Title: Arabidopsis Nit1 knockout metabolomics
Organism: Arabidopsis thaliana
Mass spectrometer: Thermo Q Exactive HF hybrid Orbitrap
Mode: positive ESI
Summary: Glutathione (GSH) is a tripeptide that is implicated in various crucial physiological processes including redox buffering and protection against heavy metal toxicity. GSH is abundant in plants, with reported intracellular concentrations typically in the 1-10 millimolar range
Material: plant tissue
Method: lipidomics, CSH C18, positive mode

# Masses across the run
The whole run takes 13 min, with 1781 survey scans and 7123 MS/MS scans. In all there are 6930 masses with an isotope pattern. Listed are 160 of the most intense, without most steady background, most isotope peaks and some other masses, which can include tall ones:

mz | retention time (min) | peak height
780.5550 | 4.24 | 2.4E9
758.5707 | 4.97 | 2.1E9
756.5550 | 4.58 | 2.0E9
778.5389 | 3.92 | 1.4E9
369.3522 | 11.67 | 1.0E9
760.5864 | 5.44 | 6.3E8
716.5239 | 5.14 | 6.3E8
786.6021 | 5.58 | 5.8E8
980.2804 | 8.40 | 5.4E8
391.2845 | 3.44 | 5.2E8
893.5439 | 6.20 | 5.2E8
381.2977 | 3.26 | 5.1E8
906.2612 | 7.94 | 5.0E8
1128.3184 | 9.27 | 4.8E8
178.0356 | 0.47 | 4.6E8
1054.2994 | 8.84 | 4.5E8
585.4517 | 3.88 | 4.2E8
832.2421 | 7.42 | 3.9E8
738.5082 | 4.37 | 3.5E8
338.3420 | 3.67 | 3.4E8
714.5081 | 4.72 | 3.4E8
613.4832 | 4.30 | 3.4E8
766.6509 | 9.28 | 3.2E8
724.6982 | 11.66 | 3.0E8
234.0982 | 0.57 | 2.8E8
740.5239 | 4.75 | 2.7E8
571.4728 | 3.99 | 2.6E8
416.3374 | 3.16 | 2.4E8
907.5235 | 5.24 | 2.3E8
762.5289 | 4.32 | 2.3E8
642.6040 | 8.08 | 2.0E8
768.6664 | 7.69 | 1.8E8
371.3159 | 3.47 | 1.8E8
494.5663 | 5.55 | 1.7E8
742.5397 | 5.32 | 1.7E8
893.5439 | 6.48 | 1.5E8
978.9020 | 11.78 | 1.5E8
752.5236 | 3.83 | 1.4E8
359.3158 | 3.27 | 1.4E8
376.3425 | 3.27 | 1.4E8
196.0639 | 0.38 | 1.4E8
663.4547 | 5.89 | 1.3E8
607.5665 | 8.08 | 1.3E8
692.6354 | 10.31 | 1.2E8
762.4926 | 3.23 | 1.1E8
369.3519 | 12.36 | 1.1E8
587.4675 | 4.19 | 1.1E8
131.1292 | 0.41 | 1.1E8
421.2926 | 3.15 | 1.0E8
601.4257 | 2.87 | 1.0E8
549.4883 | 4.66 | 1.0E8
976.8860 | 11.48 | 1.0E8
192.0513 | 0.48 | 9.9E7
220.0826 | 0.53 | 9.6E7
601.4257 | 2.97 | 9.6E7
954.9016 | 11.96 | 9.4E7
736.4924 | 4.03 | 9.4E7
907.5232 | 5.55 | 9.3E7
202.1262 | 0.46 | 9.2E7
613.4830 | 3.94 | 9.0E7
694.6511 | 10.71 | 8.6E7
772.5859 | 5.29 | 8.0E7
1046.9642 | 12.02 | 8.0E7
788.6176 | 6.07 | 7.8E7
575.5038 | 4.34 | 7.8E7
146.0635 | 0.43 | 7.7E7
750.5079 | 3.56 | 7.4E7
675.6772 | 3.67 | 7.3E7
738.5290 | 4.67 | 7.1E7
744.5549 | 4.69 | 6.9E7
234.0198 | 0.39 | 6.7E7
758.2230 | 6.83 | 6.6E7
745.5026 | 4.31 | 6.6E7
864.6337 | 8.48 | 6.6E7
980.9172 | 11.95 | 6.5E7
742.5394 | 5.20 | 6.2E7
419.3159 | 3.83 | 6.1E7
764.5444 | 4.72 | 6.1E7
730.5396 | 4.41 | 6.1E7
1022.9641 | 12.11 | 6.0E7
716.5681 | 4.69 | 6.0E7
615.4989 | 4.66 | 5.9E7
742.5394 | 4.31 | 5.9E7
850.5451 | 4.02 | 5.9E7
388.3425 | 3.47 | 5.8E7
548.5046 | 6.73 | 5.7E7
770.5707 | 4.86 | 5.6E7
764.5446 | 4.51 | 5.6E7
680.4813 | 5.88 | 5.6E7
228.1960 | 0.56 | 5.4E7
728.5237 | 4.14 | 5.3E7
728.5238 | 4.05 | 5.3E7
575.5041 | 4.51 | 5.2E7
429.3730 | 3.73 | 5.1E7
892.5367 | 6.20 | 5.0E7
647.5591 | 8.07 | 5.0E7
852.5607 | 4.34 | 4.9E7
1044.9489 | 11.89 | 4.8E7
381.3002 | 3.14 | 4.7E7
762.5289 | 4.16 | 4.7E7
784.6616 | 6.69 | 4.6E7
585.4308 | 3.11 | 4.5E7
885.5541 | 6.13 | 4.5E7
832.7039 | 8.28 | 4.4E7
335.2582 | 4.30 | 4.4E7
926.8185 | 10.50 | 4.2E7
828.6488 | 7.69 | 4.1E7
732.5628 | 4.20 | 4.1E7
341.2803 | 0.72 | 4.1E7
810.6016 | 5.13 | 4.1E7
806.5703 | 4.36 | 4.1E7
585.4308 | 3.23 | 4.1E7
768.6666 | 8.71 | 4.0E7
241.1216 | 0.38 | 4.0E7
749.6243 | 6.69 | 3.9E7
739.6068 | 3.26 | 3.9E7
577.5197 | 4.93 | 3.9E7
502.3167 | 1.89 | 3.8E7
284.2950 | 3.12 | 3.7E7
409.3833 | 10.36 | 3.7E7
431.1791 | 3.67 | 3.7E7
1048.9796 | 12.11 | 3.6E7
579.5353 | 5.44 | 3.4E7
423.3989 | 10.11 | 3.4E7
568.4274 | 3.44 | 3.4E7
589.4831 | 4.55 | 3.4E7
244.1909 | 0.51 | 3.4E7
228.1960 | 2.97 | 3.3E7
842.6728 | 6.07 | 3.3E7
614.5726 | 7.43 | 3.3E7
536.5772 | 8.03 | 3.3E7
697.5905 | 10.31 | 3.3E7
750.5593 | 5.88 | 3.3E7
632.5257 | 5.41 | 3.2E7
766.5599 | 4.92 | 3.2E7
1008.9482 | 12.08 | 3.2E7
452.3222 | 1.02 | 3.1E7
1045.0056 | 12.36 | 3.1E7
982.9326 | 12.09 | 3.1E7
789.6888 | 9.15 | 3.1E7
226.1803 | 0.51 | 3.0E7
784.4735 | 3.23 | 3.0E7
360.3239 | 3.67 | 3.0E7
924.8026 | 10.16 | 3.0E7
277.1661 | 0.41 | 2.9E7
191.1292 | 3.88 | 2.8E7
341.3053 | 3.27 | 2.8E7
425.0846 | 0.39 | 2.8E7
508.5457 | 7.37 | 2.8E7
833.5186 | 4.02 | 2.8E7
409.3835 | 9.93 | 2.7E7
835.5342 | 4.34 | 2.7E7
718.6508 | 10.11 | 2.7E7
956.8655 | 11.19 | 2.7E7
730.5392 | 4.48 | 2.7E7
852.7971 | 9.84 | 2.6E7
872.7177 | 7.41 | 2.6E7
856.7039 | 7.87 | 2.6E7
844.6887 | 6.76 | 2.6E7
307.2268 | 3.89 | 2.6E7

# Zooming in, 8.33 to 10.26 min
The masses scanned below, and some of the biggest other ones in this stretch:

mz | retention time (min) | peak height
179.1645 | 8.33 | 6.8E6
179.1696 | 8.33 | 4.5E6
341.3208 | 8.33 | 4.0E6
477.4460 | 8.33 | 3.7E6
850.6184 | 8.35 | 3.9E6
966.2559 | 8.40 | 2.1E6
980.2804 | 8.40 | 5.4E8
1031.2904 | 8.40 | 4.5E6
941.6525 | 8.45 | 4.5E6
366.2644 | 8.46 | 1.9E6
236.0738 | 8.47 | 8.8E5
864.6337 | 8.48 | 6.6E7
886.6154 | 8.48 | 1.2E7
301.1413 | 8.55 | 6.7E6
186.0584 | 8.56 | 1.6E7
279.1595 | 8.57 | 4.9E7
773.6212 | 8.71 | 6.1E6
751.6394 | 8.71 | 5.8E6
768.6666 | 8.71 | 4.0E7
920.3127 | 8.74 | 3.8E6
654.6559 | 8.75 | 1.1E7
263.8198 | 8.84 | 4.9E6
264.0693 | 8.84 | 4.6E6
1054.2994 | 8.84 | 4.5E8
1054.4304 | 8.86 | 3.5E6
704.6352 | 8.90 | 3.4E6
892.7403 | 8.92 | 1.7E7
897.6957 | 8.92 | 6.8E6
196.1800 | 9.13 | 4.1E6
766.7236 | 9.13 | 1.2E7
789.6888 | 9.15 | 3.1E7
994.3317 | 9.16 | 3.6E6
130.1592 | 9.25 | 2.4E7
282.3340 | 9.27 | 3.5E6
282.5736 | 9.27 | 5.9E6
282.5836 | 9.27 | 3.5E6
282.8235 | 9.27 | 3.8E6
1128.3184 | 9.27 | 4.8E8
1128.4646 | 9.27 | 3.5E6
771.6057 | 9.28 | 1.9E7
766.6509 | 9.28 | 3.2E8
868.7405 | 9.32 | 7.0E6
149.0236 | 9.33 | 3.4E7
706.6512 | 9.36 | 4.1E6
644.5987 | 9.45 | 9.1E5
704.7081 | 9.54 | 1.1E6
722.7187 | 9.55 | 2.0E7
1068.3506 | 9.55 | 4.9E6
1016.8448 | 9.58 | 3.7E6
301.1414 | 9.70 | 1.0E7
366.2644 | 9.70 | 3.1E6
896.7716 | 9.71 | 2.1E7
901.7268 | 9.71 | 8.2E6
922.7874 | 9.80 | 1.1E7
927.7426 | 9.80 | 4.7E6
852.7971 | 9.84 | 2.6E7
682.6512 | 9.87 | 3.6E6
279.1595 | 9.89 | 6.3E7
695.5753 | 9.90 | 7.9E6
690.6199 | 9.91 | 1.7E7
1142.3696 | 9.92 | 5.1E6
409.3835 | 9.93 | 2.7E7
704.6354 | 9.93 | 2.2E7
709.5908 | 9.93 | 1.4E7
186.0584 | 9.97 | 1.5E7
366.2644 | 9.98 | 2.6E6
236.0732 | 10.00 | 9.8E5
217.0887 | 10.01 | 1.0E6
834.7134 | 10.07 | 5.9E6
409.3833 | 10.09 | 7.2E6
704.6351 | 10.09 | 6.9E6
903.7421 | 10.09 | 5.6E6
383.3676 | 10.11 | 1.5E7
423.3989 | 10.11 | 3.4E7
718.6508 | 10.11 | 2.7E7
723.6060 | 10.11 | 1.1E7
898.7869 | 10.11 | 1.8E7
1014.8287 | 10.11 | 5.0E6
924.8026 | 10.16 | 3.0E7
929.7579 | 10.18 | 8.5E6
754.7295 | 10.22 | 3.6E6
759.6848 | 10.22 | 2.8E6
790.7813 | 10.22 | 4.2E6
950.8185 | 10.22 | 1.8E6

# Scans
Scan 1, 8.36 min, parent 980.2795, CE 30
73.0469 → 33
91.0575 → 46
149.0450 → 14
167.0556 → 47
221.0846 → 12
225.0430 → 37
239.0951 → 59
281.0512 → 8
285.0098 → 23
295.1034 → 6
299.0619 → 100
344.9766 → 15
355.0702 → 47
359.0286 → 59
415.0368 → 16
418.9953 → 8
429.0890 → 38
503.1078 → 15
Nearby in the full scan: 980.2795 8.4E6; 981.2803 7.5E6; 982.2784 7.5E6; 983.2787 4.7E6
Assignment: Reads as siloxane background ion. Estimated probability 0.95.

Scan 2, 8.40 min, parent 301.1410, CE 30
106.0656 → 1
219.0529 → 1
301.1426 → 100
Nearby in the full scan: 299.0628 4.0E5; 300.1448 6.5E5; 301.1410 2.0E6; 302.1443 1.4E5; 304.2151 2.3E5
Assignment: Best ion formula, uncertain: C16H22NaO4+. A better scan would help confirm this.

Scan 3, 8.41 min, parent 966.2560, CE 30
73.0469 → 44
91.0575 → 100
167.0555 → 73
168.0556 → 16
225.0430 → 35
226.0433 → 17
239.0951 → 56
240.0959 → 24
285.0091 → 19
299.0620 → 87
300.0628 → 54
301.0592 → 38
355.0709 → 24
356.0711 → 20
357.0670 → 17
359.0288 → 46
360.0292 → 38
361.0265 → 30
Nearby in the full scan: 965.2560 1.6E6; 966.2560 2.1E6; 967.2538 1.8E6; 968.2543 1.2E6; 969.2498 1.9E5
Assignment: Reads as siloxane background ion. Estimated probability 0.95.

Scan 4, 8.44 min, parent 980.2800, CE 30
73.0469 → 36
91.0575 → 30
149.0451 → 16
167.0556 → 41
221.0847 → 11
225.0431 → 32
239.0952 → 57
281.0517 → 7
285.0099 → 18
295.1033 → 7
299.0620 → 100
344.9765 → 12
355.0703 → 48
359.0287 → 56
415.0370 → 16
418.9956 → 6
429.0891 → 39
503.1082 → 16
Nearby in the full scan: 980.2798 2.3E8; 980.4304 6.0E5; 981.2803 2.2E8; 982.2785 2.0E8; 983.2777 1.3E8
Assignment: Reads as siloxane background ion. Estimated probability 0.95.

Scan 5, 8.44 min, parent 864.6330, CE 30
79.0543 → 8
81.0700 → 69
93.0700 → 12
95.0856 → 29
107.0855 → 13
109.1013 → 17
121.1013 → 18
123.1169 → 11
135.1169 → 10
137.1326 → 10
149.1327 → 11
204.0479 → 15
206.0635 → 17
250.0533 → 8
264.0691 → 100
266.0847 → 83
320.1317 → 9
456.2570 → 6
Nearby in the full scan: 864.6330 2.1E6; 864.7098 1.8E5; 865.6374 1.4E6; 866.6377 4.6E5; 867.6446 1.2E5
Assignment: Low-mass fragments fit 149.1327 C11H17+, 137.1326 C10H17+, 135.1169 C10H15+, 123.1169 C9H15+, 109.1013 C8H13+, 107.0855 C8H11+, 95.0856 C7H11+, 93.0700 C7H9+, 81.0700 C6H9+, 79.0543 C6H7+.

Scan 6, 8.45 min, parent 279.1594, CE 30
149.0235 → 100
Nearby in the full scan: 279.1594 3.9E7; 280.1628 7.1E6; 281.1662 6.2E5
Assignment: [M+H]+ of C16H22O4; a weak lead is Dibutyl phthalate, CCCCOC(=O)c1ccccc1C(=O)OCCCC or something close to it. Estimated probability 0.58. Class: Benzene and substituted derivatives.
Candidates for C16H22O4 [M+H]+, with the chance of each:
Dibutyl phthalate, CCCCOC(=O)c1ccccc1C(=O)OCCCC (44%)
Diisobutyl phthalate, CC(C)COC(=O)c1ccccc1C(=O)OCC(C)C (6%)
Octyl hydrogen phthalate, CCCCCCCCOC(=O)c1ccccc1C(=O)O (5%)
Butyl isobutyl phthalate, CCCCOC(=O)c1ccccc1C(=O)OCC(C)C (3%)
other (42%)
Assigned peaks:
149.0235 = C8H5O3+ (C8H18O lost)

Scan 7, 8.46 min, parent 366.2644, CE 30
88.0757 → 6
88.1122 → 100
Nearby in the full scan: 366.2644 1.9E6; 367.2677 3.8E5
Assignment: Best ion formula, uncertain: C21H36NO4+. Estimated probability 0.90.
Assigned peaks:
88.1122 = C5H14N+
88.0757 = C4H10NO+

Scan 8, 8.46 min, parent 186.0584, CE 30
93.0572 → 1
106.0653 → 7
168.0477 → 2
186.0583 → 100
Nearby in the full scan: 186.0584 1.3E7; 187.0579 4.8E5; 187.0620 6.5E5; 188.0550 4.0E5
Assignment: Best ion formula, uncertain: C8H12NO2S+. The call may need more than this one scan. Estimated probability 0.81.
Assigned peaks:
186.0583 = C8H12NO2S+ precursor
168.0477 = C8H10NOS+ (H2O lost)
106.0653 = C7H8N+ (CH4O2S lost)
93.0572 = C6H7N+•

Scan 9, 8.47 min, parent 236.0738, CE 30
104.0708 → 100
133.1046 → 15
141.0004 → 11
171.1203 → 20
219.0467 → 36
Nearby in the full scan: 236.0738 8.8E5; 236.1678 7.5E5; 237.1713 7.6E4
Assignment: Precursor loses NH3 to 219.0467. Low-mass fragments fit 104.0708 C4H10NO2+.

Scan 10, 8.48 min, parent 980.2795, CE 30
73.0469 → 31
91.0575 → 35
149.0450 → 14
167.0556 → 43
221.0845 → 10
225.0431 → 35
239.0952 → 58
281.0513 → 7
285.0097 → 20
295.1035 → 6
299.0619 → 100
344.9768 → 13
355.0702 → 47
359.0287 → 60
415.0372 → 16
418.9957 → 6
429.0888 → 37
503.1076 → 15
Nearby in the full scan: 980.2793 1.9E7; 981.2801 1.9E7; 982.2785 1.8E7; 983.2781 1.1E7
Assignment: Reads as siloxane background ion. Estimated probability 0.95.

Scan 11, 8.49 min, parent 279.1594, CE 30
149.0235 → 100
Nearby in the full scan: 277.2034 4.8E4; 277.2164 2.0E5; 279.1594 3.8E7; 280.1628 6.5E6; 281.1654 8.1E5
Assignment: [M+H]+ of C16H22O4; a weak lead is Dibutyl phthalate, CCCCOC(=O)c1ccccc1C(=O)OCCCC or something close to it. Estimated probability 0.61. Class: Benzene and substituted derivatives.
Candidates for C16H22O4 [M+H]+, with the chance of each:
Dibutyl phthalate, CCCCOC(=O)c1ccccc1C(=O)OCCCC (44%)
Diisobutyl phthalate, CC(C)COC(=O)c1ccccc1C(=O)OCC(C)C (6%)
Octyl hydrogen phthalate, CCCCCCCCOC(=O)c1ccccc1C(=O)O (5%)
other (45%)
Assigned peaks:
149.0235 = C8H5O3+ (C8H18O lost)

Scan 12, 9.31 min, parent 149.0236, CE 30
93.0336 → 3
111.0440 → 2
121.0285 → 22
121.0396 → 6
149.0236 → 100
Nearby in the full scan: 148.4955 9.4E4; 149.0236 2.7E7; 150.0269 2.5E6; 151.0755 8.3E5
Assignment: Composition C8H5O3+; not identified further. Estimated probability 1.00.
Assigned peaks:
149.0236 = C8H5O3+ precursor
121.0285 = C7H5O2+ (CO lost)
93.0336 = C6H5O+ (C2O2 lost)

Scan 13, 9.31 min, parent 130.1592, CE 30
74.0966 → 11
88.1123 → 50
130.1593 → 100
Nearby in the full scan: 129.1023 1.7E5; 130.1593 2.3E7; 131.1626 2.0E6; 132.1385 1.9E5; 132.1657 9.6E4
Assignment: Composition C8H20N+; not identified further. Estimated probability 1.00. Class: Organonitrogen compounds.
Assigned peaks:
130.1593 = C8H20N+ precursor
88.1123 = C5H14N+ (C3H6 lost)
74.0966 = C4H12N+ (C4H8 lost)

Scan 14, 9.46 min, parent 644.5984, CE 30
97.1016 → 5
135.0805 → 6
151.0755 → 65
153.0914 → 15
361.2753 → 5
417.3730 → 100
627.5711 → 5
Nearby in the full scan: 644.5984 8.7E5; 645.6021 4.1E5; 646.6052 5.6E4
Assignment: Composition C42H78NO3+; not identified further. Estimated probability 1.00.
Assigned peaks:
627.5711 = C42H75O3+ (NH3 lost)
417.3730 = C28H49O2+
153.0914 = C9H13O2+
151.0755 = C9H11O2+
135.0805 = C9H11O+
97.1016 = C7H13+

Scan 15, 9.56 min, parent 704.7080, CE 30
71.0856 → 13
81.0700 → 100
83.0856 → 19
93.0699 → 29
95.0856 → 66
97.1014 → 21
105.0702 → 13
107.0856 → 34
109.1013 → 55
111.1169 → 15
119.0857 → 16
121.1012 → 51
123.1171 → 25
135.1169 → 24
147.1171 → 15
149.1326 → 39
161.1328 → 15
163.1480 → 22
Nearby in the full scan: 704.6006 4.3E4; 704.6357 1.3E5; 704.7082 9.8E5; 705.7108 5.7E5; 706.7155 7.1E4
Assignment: Ion C50H90N+; neutral C50H86, RDBE 8; structure open.
Assigned peaks:
163.1480 = C12H19+
161.1328 = C12H17+
149.1326 = C11H17+
147.1171 = C11H15+
135.1169 = C10H15+
123.1171 = C9H15+
119.0857 = C9H11+
111.1169 = C8H15+
109.1013 = C8H13+
107.0856 = C8H11+
105.0702 = C8H9+
97.1014 = C7H13+
95.0856 = C7H11+
93.0699 = C7H9+
83.0856 = C6H11+
81.0700 = C6H9+
71.0856 = C5H11+

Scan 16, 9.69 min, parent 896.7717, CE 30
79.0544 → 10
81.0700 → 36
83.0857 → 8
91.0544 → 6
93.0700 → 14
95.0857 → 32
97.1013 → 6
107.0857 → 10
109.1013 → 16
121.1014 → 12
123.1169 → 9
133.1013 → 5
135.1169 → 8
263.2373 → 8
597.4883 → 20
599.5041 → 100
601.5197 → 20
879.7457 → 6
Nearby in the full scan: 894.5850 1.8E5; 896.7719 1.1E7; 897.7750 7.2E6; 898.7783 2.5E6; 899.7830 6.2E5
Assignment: triacylglycerol; TG 54:6; C57H98O6; [M+NH4]+. Only the total of carbons and double bonds is known.
Assigned peaks:
879.7457 = C57H99O6+ (NH3 lost)
601.5197 = C39H69O4+
599.5041 = C39H67O4+
597.4883 = C39H65O4+
263.2373 = C18H31O+
135.1169 = C10H15+
133.1013 = C10H13+
123.1169 = C9H15+
109.1013 = C8H13+
107.0857 = C8H11+
97.1013 = C7H13+
95.0857 = C7H11+
93.0700 = C7H9+
91.0544 = C7H7+
83.0857 = C6H11+
81.0700 = C6H9+
79.0544 = C6H7+

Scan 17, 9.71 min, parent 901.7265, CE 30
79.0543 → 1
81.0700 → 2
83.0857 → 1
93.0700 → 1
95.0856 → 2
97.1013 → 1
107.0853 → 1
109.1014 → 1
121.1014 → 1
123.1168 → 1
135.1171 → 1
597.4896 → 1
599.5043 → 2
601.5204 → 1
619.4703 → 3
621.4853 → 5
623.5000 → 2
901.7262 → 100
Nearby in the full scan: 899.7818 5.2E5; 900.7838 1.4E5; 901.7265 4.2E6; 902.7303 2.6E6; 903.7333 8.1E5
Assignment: Elutes with scan 16, and together they fit one molecule, C57H98O6, as [M+NH4]+ there and [M+Na]+ here. That would make the ion C57H98NaO6+.
Assigned peaks:
901.7262 = C57H98NaO6+ precursor
623.5000 = C39H68NaO4+
621.4853 = C39H66NaO4+
619.4703 = C39H64NaO4+
601.5204 = C39H69O4+
599.5043 = C39H67O4+
597.4896 = C39H65O4+
135.1171 = C10H15+
123.1168 = C9H15+
109.1014 = C8H13+
107.0853 = C8H11+
97.1013 = C7H13+
95.0856 = C7H11+
93.0700 = C7H9+
83.0857 = C6H11+
81.0700 = C6H9+
79.0543 = C6H7+

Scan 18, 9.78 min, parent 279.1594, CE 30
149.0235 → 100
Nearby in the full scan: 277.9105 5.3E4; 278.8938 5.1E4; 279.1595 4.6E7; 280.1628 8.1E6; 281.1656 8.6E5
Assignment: [M+H]+ of C16H22O4; a weak lead is Dibutyl phthalate, CCCCOC(=O)c1ccccc1C(=O)OCCCC or something close to it. Estimated probability 0.62. Class: Benzene and substituted derivatives.
Candidates for C16H22O4 [M+H]+, with the chance of each:
Dibutyl phthalate, CCCCOC(=O)c1ccccc1C(=O)OCCCC (44%)
Diisobutyl phthalate, CC(C)COC(=O)c1ccccc1C(=O)OCC(C)C (6%)
Octyl hydrogen phthalate, CCCCCCCCOC(=O)c1ccccc1C(=O)O (5%)
other (45%)
Assigned peaks:
149.0235 = C8H5O3+ (C8H18O lost)

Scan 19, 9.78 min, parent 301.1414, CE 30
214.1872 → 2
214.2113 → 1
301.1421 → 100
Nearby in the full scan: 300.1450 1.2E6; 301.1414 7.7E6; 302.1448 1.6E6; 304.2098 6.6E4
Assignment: Best ion formula, uncertain: C16H22NaO4+. A better scan would help confirm this.

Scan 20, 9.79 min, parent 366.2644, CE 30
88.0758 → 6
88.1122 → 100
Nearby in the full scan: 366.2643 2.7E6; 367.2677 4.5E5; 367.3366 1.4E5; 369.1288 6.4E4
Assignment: Best ion formula, uncertain: C21H36NO4+. Estimated probability 0.76.
Assigned peaks:
88.1122 = C5H14N+
88.0758 = C4H10NO+

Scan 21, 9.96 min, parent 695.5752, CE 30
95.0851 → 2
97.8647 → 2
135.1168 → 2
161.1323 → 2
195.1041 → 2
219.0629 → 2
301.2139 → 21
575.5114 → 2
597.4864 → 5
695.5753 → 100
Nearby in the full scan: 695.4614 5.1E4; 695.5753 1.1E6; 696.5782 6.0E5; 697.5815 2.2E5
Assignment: A weak lead: CE 20:4, C47H76O2, [M+Na]+. Another ion of the same compound would help confirm this. Estimated probability 0.68.
Assigned peaks:
695.5753 = C47H76NaO2+ precursor
301.2139 = C18H30NaO2+
161.1323 = C12H17+
135.1168 = C10H15+
95.0851 = C7H11+

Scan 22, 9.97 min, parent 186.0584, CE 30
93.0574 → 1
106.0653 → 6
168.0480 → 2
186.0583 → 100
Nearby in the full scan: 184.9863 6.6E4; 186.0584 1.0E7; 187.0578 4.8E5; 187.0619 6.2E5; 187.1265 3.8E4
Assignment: Best ion formula, uncertain: C8H12NO2S+. The call may need more than this one scan. Estimated probability 0.82.
Assigned peaks:
186.0583 = C8H12NO2S+ precursor
168.0480 = C8H10NOS+ (H2O lost)
106.0653 = C7H8N+ (CH4O2S lost)
93.0574 = C6H7N+•

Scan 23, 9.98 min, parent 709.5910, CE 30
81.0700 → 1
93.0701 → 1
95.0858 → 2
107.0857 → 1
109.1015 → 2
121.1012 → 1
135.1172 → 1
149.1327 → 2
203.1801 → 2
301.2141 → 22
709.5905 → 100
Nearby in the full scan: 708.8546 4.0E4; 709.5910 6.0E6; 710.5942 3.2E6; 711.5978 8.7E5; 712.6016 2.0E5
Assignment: C48H78NaO2+; most likely C48H78O2 as [M+Na]+. No structure assigned. Another ion of the same compound would help confirm this. Estimated probability 0.85.
Assigned peaks:
709.5905 = C48H78NaO2+ precursor
301.2141 = C18H30NaO2+
203.1801 = C15H23+
149.1327 = C11H17+
135.1172 = C10H15+
109.1015 = C8H13+
107.0857 = C8H11+
95.0858 = C7H11+
93.0701 = C7H9+
81.0700 = C6H9+

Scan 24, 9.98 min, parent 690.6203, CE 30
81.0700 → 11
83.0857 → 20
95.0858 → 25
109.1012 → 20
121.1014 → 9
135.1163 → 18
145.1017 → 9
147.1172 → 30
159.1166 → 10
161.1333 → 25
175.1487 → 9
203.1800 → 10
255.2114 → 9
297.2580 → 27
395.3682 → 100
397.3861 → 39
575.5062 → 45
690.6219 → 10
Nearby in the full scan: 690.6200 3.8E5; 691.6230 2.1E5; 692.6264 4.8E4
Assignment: Comes out with scan 21, and the two masses fit one molecule, C47H76O2, as [M+Na]+ there and [M+NH4]+ here. The ion is then C47H80NO2+.
Assigned peaks:
690.6219 = C47H80NO2+ precursor
575.5062 = C40H65NO+•
395.3682 = C29H47+
297.2580 = C22H33+
255.2114 = C19H27+
203.1800 = C15H23+
175.1487 = C13H19+
161.1333 = C12H17+
159.1166 = C12H15+
147.1172 = C11H15+
145.1017 = C11H13+
135.1163 = C10H15+
109.1012 = C8H13+
95.0858 = C7H11+
83.0857 = C6H11+
81.0700 = C6H9+

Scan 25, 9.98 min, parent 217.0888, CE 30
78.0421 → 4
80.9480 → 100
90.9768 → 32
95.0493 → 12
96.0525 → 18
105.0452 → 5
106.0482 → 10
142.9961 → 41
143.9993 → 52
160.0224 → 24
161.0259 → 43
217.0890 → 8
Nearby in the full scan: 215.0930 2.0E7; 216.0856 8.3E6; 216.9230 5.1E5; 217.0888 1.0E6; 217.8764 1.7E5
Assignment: Precursor loses C4H8 to 161.0259. Low-mass fragments fit 95.0493 C6H7O+.

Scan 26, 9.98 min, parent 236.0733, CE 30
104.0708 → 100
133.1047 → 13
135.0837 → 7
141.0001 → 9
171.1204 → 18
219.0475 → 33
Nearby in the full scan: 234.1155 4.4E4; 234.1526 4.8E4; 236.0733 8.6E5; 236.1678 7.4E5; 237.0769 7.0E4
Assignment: Precursor loses NH3 to 219.0475. Low-mass fragments fit 104.0708 C4H10NO2+.

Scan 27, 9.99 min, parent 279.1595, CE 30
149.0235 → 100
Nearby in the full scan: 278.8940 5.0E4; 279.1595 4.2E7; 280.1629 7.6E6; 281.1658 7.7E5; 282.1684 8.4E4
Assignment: [M+H]+ of C16H22O4; a weak lead is Dibutyl phthalate, CCCCOC(=O)c1ccccc1C(=O)OCCCC or something close to it. Estimated probability 0.59. Class: Benzene and substituted derivatives.
Candidates for C16H22O4 [M+H]+, with the chance of each:
Dibutyl phthalate, CCCCOC(=O)c1ccccc1C(=O)OCCCC (44%)
Diisobutyl phthalate, CC(C)COC(=O)c1ccccc1C(=O)OCC(C)C (7%)
Octyl hydrogen phthalate, CCCCCCCCOC(=O)c1ccccc1C(=O)O (5%)
other (44%)
Assigned peaks:
149.0235 = C8H5O3+ (C8H18O lost)

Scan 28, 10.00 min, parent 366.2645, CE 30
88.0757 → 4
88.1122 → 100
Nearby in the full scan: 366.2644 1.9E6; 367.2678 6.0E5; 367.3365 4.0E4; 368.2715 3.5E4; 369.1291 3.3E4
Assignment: Best ion formula, uncertain: C21H36NO4+. Estimated probability 0.66.
Assigned peaks:
88.1122 = C5H14N+
88.0757 = C4H10NO+

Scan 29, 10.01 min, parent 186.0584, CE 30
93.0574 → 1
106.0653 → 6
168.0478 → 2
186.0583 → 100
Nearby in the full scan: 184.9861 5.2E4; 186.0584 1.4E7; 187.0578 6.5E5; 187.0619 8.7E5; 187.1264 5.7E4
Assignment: Best ion formula, uncertain: C8H12NO2S+. The call may need more than this one scan. Estimated probability 0.82.
Assigned peaks:
186.0583 = C8H12NO2S+ precursor
168.0478 = C8H10NOS+ (H2O lost)
106.0653 = C7H8N+ (CH4O2S lost)
93.0574 = C6H7N+•

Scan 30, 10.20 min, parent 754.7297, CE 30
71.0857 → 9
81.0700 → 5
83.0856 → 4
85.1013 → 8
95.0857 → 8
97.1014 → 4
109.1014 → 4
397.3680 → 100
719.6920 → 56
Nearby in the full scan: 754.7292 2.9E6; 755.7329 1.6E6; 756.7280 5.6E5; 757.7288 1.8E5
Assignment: Fragments are those of a diacylglycerol. Mass fits DG 22:0_22:0, C47H92O5, as [M+NH4]+.
Assigned peaks:
719.6920 = C47H91O4+ (H2O + NH3 lost)
397.3680 = C25H49O3+
109.1014 = C8H13+
97.1014 = C7H13+
95.0857 = C7H11+
85.1013 = C6H13+
83.0856 = C6H11+
81.0700 = C6H9+
71.0857 = C5H11+

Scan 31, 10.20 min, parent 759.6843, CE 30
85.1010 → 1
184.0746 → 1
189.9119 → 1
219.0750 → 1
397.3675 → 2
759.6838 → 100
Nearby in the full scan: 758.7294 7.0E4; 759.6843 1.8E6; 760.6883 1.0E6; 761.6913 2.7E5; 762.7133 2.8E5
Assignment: Elutes with scan 30, and together they fit one molecule, C47H92O5, as [M+NH4]+ there and [M+Na]+ here. So this ion is probably C47H92NaO5+.
Assigned peaks:
759.6838 = C47H92NaO5+ precursor
397.3675 = C25H49O3+
85.1010 = C6H13+

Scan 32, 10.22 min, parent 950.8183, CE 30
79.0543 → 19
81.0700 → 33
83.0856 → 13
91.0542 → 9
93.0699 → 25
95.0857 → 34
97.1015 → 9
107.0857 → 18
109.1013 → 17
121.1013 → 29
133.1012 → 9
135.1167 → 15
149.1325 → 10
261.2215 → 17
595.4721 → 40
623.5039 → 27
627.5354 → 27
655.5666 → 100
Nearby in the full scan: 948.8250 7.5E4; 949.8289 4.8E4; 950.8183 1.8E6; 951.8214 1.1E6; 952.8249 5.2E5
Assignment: triacylglycerol; TG 58:7; C61H104O6; [M+NH4]+. Sum composition; the individual chains are not resolved.
Assigned peaks:
655.5666 = C43H75O4+
627.5354 = C41H71O4+
623.5039 = C41H67O4+
595.4721 = C39H63O4+
261.2215 = C18H29O+
149.1325 = C11H17+
135.1167 = C10H15+
133.1012 = C10H13+
109.1013 = C8H13+
107.0857 = C8H11+
97.1015 = C7H13+
95.0857 = C7H11+
93.0699 = C7H9+
91.0542 = C7H7+
83.0856 = C6H11+
81.0700 = C6H9+
79.0543 = C6H7+

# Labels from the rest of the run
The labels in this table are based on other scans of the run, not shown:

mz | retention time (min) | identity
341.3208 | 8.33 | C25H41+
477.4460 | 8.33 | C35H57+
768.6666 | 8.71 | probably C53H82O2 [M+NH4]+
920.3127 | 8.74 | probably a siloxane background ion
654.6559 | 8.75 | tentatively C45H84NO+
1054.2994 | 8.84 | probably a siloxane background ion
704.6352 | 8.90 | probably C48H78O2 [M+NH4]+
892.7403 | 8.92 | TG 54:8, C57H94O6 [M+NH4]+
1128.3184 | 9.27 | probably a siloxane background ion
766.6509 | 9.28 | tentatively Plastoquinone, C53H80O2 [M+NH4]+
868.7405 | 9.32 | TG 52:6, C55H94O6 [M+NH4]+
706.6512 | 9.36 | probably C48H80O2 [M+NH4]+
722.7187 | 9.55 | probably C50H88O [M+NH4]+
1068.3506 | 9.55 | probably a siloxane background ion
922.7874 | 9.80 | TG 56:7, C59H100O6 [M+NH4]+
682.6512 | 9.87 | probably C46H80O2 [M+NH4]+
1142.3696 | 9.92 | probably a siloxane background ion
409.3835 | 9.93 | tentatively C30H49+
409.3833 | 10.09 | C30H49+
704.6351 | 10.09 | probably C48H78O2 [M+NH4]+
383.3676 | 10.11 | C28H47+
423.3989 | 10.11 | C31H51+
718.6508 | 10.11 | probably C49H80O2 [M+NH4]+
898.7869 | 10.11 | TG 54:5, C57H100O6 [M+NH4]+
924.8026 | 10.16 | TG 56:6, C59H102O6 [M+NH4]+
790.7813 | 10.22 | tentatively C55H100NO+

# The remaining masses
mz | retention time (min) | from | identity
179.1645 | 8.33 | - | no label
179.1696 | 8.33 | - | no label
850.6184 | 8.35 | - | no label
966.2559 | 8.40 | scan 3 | probably a siloxane background ion
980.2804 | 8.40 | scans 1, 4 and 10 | probably a siloxane background ion
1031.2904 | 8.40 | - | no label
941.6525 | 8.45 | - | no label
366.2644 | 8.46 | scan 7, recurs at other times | tentatively C21H36NO4+ (perhaps background, or a peak's tail)
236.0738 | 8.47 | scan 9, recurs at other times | no label (perhaps background, or a peak's tail)
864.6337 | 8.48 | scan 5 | no label
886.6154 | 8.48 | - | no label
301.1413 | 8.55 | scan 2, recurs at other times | tentatively C16H22NaO4+ (perhaps background, or a peak's tail)
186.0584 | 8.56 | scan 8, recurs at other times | tentatively C8H12NO2S+ (perhaps background, or a peak's tail)
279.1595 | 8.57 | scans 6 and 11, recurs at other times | tentatively Dibutyl phthalate or an isomer, C16H22O4 [M+H]+, usually a lab contaminant (perhaps background, or a peak's tail)
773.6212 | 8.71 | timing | probably [M+Na]+ of the molecule that gives 768.6666 (C53H82O2)
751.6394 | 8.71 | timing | probably [M+H]+ of the molecule that gives 768.6666 (C53H82O2)
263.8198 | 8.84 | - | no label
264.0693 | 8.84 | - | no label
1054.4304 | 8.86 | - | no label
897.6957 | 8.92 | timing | probably [M+Na]+ of the molecule that gives 892.7403 (TG 54:8)
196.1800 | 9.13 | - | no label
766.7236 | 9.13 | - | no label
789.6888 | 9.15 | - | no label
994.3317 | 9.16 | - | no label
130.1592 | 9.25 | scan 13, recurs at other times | C8H20N+ (perhaps background, or a peak's tail)
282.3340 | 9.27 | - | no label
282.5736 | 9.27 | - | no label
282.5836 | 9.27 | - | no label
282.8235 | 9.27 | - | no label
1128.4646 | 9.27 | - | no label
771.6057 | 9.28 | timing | probably [M+Na]+ of the molecule that gives 766.6509 (tentatively Plastoquinone)
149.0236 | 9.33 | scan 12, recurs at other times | C8H5O3+ (perhaps background, or a peak's tail)
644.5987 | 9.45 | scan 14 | C42H78NO3+
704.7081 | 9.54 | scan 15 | C50H90N+
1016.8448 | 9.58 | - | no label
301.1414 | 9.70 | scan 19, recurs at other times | tentatively C16H22NaO4+ (perhaps background, or a peak's tail)
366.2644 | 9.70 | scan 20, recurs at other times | tentatively C21H36NO4+ (perhaps background, or a peak's tail)
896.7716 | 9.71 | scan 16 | TG 54:6, C57H98O6 [M+NH4]+
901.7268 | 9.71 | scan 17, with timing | probably [M+Na]+ of the molecule that gives 896.7716 (TG 54:6)
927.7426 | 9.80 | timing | probably [M+Na]+ of the molecule that gives 922.7874 (TG 56:7)
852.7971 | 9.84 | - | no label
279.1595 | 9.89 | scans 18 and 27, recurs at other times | tentatively Dibutyl phthalate or an isomer, C16H22O4 [M+H]+, usually a lab contaminant (perhaps background, or a peak's tail)
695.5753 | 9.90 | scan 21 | tentatively CE 20:4, C47H76O2 [M+Na]+
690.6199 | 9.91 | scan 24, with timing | probably [M+NH4]+ of the molecule that gives 695.5753 (tentatively CE 20:4)
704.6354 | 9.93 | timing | probably [M+NH4]+ of the molecule that gives 709.5908 (C48H78O2)
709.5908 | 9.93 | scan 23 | probably C48H78O2 [M+Na]+
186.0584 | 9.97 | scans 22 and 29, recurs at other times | tentatively C8H12NO2S+ (perhaps background, or a peak's tail)
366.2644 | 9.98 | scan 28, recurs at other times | tentatively C21H36NO4+ (perhaps background, or a peak's tail)
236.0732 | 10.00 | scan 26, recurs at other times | no label (perhaps background, or a peak's tail)
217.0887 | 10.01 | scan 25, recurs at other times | no label (perhaps background, or a peak's tail)
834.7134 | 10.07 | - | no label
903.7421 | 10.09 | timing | probably [M+Na]+ of the molecule that gives 898.7869 (TG 54:5)
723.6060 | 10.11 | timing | probably [M+Na]+ of the molecule that gives 718.6508 (C49H80O2)
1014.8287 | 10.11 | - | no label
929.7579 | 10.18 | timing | probably [M+Na]+ of the molecule that gives 924.8026 (TG 56:6)
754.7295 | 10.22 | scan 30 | DG 22:0_22:0, C47H92O5 [M+NH4]+
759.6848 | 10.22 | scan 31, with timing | probably [M+Na]+ of the molecule that gives 754.7295 (DG 22:0_22:0)
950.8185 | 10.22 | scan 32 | TG 58:7, C61H104O6 [M+NH4]+

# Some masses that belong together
- At 8.71 min, 3 masses probably come from one molecule, C53H82O2: 768.6666 [M+NH4]+, 751.6394 [M+H]+ and 773.6212 [M+Na]+.
- At 8.92 min, 2 masses probably come from one molecule, TG 54:8 (C57H94O6): 892.7403 [M+NH4]+ and 897.6957 [M+Na]+.
- At 9.28 min, 2 masses probably come from one molecule, tentatively Plastoquinone (C53H80O2): 766.6509 [M+NH4]+ and 771.6057 [M+Na]+.
- At 9.71 min, 2 masses probably come from one molecule, TG 54:6 (C57H98O6): 896.7716 [M+NH4]+ and 901.7268 [M+Na]+.
- At 9.80 min, 2 masses probably come from one molecule, TG 56:7 (C59H100O6): 922.7874 [M+NH4]+ and 927.7426 [M+Na]+.
- At 9.90 min, 2 masses probably come from one molecule, tentatively CE 20:4 (C47H76O2): 695.5753 [M+Na]+ and 690.6199 [M+NH4]+.
- At 9.93 min, 2 masses probably come from one molecule, C48H78O2: 709.5908 [M+Na]+ and 704.6354 [M+NH4]+.
- At 10.11 min, 2 masses probably come from one molecule, TG 54:5 (C57H100O6): 898.7869 [M+NH4]+ and 903.7421 [M+Na]+.
- At 10.11 min, 2 masses probably come from one molecule, C49H80O2: 718.6508 [M+NH4]+ and 723.6060 [M+Na]+.
- At 10.16 min, 2 masses probably come from one molecule, TG 56:6 (C59H102O6): 924.8026 [M+NH4]+ and 929.7579 [M+Na]+.
- At 10.22 min, 2 masses probably come from one molecule, DG 22:0_22:0 (C47H92O5): 754.7295 [M+NH4]+ and 759.6848 [M+Na]+.